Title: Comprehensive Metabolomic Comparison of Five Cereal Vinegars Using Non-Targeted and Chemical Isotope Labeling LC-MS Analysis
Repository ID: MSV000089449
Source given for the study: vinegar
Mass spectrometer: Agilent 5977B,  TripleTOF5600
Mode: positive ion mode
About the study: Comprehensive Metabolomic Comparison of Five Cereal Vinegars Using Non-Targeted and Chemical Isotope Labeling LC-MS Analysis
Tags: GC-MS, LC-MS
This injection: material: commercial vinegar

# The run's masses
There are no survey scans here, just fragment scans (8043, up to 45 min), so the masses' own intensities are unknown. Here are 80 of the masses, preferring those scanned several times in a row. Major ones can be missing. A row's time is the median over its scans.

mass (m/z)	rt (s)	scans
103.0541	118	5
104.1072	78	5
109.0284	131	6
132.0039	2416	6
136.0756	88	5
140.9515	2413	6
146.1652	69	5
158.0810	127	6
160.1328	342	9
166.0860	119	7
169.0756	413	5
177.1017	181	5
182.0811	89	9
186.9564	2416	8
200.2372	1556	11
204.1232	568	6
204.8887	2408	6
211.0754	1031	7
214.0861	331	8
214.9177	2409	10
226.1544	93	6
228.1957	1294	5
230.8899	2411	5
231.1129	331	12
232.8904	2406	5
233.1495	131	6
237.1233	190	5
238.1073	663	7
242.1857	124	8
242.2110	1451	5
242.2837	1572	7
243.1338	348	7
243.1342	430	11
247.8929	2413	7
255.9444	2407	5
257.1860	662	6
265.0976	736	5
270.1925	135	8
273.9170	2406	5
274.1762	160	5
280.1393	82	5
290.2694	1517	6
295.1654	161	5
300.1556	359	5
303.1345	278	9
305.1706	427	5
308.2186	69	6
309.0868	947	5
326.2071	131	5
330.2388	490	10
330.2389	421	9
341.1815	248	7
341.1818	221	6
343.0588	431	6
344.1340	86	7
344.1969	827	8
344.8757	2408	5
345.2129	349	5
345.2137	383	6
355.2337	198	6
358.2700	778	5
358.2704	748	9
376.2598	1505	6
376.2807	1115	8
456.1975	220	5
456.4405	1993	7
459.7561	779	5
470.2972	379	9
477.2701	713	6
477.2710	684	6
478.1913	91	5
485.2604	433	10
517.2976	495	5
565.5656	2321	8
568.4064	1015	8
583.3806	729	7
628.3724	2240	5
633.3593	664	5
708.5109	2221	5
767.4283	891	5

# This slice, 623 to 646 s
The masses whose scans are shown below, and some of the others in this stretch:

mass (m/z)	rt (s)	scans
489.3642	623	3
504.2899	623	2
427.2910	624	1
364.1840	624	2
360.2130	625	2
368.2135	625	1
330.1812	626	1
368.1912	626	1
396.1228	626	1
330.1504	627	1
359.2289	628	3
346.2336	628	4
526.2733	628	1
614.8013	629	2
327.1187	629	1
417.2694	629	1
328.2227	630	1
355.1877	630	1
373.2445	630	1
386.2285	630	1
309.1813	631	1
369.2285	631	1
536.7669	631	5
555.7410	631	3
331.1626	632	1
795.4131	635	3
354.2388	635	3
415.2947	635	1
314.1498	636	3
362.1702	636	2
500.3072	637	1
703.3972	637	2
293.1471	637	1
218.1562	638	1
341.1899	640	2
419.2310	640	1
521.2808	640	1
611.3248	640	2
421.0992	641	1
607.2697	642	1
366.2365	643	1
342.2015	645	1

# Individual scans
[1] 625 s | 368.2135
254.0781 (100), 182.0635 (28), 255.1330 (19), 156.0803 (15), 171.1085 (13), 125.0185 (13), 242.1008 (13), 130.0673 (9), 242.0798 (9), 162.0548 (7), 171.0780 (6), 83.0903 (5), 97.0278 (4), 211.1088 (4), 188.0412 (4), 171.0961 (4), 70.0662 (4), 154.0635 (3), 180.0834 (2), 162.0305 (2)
Tentative composition C16H31N3NaO5+. This ion alone may not settle the call.

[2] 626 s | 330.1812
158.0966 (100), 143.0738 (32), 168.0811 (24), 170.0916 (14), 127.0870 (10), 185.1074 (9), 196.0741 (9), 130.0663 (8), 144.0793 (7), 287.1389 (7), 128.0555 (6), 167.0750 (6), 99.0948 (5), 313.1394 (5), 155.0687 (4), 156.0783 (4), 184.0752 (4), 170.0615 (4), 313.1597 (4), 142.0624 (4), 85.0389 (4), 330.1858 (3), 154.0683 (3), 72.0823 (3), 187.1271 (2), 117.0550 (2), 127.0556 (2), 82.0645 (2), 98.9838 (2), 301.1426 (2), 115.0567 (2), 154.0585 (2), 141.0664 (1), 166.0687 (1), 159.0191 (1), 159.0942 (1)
C18H24N3O3+; most likely C18H23N3O3 as [M+H]+. No structure assigned. Likely class: Harmala alkaloids.
Annotated peaks: m/z 287.1389 C16H19N2O3+ loss of C2H5N; m/z 185.1074 C12H13N2+ loss of C6H11NO3; m/z 184.0752 C12H10NO+ loss of C6H14N2O2; m/z 168.0811 C12H10N+ loss of C6H14N2O3; m/z 158.0966 C11H12N+ loss of C7H12N2O3; m/z 143.0738 C10H9N+•; m/z 130.0663 C9H8N+; m/z 127.0870 C6H11N2O+
Candidates for C18H23N3O3 [M+H]+, with the chance of each: CC1NC(C(=O)NC(C(=O)O)C(C)C)Cc2c1[nH]c1ccccc21 (in silico) 0.22; none of these 0.78

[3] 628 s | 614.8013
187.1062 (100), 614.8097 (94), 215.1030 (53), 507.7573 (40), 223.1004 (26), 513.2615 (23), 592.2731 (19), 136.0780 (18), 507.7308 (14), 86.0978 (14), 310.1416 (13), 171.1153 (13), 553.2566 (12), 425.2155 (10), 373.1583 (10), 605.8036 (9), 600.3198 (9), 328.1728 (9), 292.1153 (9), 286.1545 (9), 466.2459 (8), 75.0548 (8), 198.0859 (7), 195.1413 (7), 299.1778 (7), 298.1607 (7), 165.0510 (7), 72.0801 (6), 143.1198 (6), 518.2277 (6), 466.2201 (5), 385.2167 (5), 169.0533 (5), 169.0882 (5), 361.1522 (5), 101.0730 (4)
Small ions: 75.0548 C2H7N2O+, 72.0801 C4H10N+. Formula: undetermined. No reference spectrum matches.

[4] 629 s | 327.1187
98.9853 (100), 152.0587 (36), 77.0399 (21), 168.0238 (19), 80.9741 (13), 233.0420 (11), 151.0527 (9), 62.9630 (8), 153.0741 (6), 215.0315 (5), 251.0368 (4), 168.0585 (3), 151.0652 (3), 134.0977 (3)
Tentative composition C14H19N2O7+. The call may need more than this one scan.

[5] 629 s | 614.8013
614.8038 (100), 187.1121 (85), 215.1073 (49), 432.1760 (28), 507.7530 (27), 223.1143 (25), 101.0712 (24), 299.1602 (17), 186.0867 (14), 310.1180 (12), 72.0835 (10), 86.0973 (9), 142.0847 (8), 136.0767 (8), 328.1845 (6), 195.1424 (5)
Small ions: 136.0767 C8H10NO+, 101.0712 C4H9N2O+, 86.0973 C5H12N+. Formula: undetermined. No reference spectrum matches.

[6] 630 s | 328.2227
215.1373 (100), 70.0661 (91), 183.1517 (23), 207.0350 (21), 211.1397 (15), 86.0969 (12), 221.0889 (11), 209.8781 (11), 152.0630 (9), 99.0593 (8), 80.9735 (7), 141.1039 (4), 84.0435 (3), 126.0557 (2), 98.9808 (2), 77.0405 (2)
Tentative composition C16H30N3O4+. This ion alone may not settle the call.

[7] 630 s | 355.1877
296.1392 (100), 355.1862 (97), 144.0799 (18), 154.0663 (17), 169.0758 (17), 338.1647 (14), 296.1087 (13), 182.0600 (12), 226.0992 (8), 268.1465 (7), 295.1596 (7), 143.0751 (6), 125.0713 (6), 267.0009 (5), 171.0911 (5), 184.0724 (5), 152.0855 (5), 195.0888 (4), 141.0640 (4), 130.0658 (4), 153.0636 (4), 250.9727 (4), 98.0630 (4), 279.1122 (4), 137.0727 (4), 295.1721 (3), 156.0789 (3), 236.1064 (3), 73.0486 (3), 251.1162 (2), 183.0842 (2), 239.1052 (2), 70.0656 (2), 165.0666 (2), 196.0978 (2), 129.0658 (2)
Small ions: 171.0911 C11H11N2+, 154.0663 C11H8N+, 125.0713 C6H9N2O+. Candidate ion formulas, none certain: C14H31N2O6S+ 0.16. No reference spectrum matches.

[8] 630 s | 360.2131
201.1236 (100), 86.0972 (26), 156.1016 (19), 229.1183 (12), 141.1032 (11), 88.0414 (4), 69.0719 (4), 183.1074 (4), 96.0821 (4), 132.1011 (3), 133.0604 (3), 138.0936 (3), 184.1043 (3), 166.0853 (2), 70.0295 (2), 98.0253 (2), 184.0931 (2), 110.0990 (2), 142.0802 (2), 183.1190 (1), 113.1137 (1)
C16H30N3O6+; most likely C16H29N3O6 as [M+H]+. No structure assigned. Likely class: Polypeptides.
Annotated peaks: m/z 229.1183 C10H17N2O4+ loss of C6H13NO2; m/z 201.1236 C9H17N2O3+ loss of C7H13NO3; m/z 156.1016 C8H14NO2+; m/z 141.1032 C7H13N2O+; m/z 86.0972 C5H12N+
Candidates for C16H29N3O6 [M+H]+, with the chance of each: Asp-Ile-Ile, CCC(C)C(NC(=O)C(NC(=O)C(N)CC(=O)O)C(C)CC)C(=O)O 0.11; Asp-Leu-Ile, CCC(C)C(NC(=O)C(CC(C)C)NC(=O)C(N)CC(=O)O)C(=O)O 0.08; Asp-Leu-Leu, CC(C)CC(NC(=O)C(CC(C)C)NC(=O)C(N)CC(=O)O)C(=O)O 0.07; Asp-Ile-Leu, CCC(C)C(NC(=O)C(N)CC(=O)O)C(=O)NC(CC(C)C)C(=O)O 0.07; none of these 0.67

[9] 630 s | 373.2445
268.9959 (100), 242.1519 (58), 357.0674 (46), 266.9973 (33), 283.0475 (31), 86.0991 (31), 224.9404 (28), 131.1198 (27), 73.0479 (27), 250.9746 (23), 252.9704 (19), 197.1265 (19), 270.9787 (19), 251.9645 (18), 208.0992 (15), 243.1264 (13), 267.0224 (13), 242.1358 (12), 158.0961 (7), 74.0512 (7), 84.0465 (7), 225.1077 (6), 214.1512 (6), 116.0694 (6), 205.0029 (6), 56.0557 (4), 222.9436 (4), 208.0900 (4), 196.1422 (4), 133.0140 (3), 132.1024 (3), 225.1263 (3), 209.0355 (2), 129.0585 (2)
Tentative composition C17H33N4O5+. A better scan would help confirm this. Much of the strong signal is not assigned to this ion.

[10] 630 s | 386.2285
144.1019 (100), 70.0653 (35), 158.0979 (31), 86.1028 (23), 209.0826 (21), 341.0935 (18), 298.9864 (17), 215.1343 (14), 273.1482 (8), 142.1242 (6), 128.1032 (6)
Tentative composition C18H32N3O6+.
Annotated peaks: m/z 273.1482 C17H21O3+; m/z 144.1019 C7H14NO2+; m/z 70.0653 C4H8N+
Candidates for C18H31N3O6 [M+H]+, with the chance of each: Propioxatin B, CC(C)CC(CC(=O)NO)C(=O)N1CCCC1C(=O)NC(C(=O)O)C(C)C 0.28; none of these 0.72

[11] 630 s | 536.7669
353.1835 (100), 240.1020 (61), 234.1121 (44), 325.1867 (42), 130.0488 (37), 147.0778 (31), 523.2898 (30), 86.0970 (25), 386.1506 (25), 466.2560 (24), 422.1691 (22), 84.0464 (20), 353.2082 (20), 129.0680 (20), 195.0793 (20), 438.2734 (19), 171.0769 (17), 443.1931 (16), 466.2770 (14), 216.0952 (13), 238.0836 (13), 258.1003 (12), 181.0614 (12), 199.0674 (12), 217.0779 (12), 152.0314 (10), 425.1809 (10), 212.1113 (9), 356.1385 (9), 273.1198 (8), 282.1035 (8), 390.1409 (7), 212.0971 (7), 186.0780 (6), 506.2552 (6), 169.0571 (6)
Small ions: 86.0970 C5H12N+. Often a marker: 86.0970 (leucine or isoleucine immonium); isomers are possible. Formula: undetermined. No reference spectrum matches.

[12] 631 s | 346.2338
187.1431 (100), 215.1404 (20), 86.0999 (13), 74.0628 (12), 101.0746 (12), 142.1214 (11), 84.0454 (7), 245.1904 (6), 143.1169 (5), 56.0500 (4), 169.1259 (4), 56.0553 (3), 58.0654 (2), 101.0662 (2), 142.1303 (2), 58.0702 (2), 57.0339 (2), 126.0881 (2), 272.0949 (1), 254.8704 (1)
Ion formula C16H32N3O5+; adduct and structure open. A better scan would help confirm this.

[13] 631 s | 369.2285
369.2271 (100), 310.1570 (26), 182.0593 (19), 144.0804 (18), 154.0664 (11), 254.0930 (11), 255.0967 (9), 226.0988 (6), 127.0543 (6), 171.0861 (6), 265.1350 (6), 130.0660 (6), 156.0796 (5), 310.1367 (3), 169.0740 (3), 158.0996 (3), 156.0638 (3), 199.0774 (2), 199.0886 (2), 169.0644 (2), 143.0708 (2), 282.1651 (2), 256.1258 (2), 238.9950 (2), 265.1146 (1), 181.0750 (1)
Losses from the precursor: C3H9N to 310.1570. Small ions: 144.0804 C10H10N+, 143.0708 C7H11O3+, 130.0660 C9H8N+, 127.0543 C10H7+. Often a marker: 130.0660 (indole methylene); isomers are possible. Candidate ion formulas, none certain: C21H29N4O2+ 0.42. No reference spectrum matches.

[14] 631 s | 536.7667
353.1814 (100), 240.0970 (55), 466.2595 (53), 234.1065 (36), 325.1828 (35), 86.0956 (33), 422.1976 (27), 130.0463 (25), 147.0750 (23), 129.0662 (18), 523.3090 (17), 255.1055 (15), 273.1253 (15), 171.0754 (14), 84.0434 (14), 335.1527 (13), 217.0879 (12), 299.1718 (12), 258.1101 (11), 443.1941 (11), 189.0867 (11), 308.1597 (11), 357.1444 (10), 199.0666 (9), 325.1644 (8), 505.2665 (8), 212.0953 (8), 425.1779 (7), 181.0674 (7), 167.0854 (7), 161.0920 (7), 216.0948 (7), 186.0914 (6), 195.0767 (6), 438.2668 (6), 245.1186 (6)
Small ions: 161.0920 C6H13N2O3+, 129.0662 C5H9N2O2+. Formula: undetermined. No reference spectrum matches.

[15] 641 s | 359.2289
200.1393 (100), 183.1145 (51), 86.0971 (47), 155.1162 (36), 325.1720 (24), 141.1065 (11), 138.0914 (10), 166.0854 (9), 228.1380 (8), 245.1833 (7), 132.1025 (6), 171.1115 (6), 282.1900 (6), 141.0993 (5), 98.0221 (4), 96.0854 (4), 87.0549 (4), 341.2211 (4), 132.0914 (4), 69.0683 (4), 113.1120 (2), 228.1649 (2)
C16H31N4O5+; most likely C16H30N4O5 as [M+H]+. No structure assigned. Likely class: Polypeptides. A better scan would help confirm this.
Annotated peaks: m/z 228.1380 C15H18NO+; m/z 200.1393 C9H18N3O2+ loss of C7H13NO3; m/z 138.0914 C8H12NO+; m/z 132.1025 C6H14NO2+; m/z 87.0549 C3H7N2O+; m/z 86.0971 C5H12N+
Candidates for C16H30N4O5 [M+H]+, with the chance of each: Asn-Leu-Leu, CC(C)CC(NC(=O)C(CC(C)C)NC(=O)C(N)CC(N)=O)C(=O)O 0.27; none of these 0.73

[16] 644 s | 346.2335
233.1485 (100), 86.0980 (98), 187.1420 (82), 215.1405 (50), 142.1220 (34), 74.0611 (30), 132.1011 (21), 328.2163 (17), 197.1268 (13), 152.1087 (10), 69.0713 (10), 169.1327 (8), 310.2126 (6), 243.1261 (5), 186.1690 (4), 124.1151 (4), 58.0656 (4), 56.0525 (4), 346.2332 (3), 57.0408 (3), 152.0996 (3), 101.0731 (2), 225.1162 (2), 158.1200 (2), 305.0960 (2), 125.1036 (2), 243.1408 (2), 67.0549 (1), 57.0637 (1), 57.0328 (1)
Tentative composition C16H32N3O5+. The call may need more than this one scan.

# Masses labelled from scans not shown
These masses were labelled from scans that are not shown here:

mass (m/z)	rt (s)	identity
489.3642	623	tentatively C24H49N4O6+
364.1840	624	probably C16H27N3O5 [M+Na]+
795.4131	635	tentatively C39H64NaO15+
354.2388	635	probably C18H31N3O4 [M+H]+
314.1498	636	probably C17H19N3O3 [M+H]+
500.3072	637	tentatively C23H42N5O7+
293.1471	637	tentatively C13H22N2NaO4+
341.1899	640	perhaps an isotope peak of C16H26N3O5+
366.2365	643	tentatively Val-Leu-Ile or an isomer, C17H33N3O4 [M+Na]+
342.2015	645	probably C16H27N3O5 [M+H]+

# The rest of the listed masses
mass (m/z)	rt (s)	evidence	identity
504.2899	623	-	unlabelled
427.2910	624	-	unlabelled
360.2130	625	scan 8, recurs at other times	probably C16H29N3O6 [M+H]+ (perhaps background, or a peak's tail)
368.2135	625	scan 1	tentatively C16H31N3NaO5+
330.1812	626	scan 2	probably C18H23N3O3 [M+H]+
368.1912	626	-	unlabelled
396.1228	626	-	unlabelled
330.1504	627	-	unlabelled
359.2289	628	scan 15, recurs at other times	probably C16H30N4O5 [M+H]+ (perhaps background, or a peak's tail)
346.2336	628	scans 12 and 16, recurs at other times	probably C16H32N3O5+ (perhaps background, or a peak's tail)
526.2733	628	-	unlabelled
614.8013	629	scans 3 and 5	unlabelled
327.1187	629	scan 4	tentatively C14H19N2O7+
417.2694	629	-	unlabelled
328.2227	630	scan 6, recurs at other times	tentatively C16H30N3O4+ (perhaps background, or a peak's tail)
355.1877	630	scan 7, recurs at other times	unlabelled (perhaps background, or a peak's tail)
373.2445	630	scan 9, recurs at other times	tentatively C17H33N4O5+ (the spectrum may be mixed) (perhaps background, or a peak's tail)
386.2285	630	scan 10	tentatively C18H32N3O6+
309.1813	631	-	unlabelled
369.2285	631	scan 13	unlabelled
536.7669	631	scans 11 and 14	unlabelled
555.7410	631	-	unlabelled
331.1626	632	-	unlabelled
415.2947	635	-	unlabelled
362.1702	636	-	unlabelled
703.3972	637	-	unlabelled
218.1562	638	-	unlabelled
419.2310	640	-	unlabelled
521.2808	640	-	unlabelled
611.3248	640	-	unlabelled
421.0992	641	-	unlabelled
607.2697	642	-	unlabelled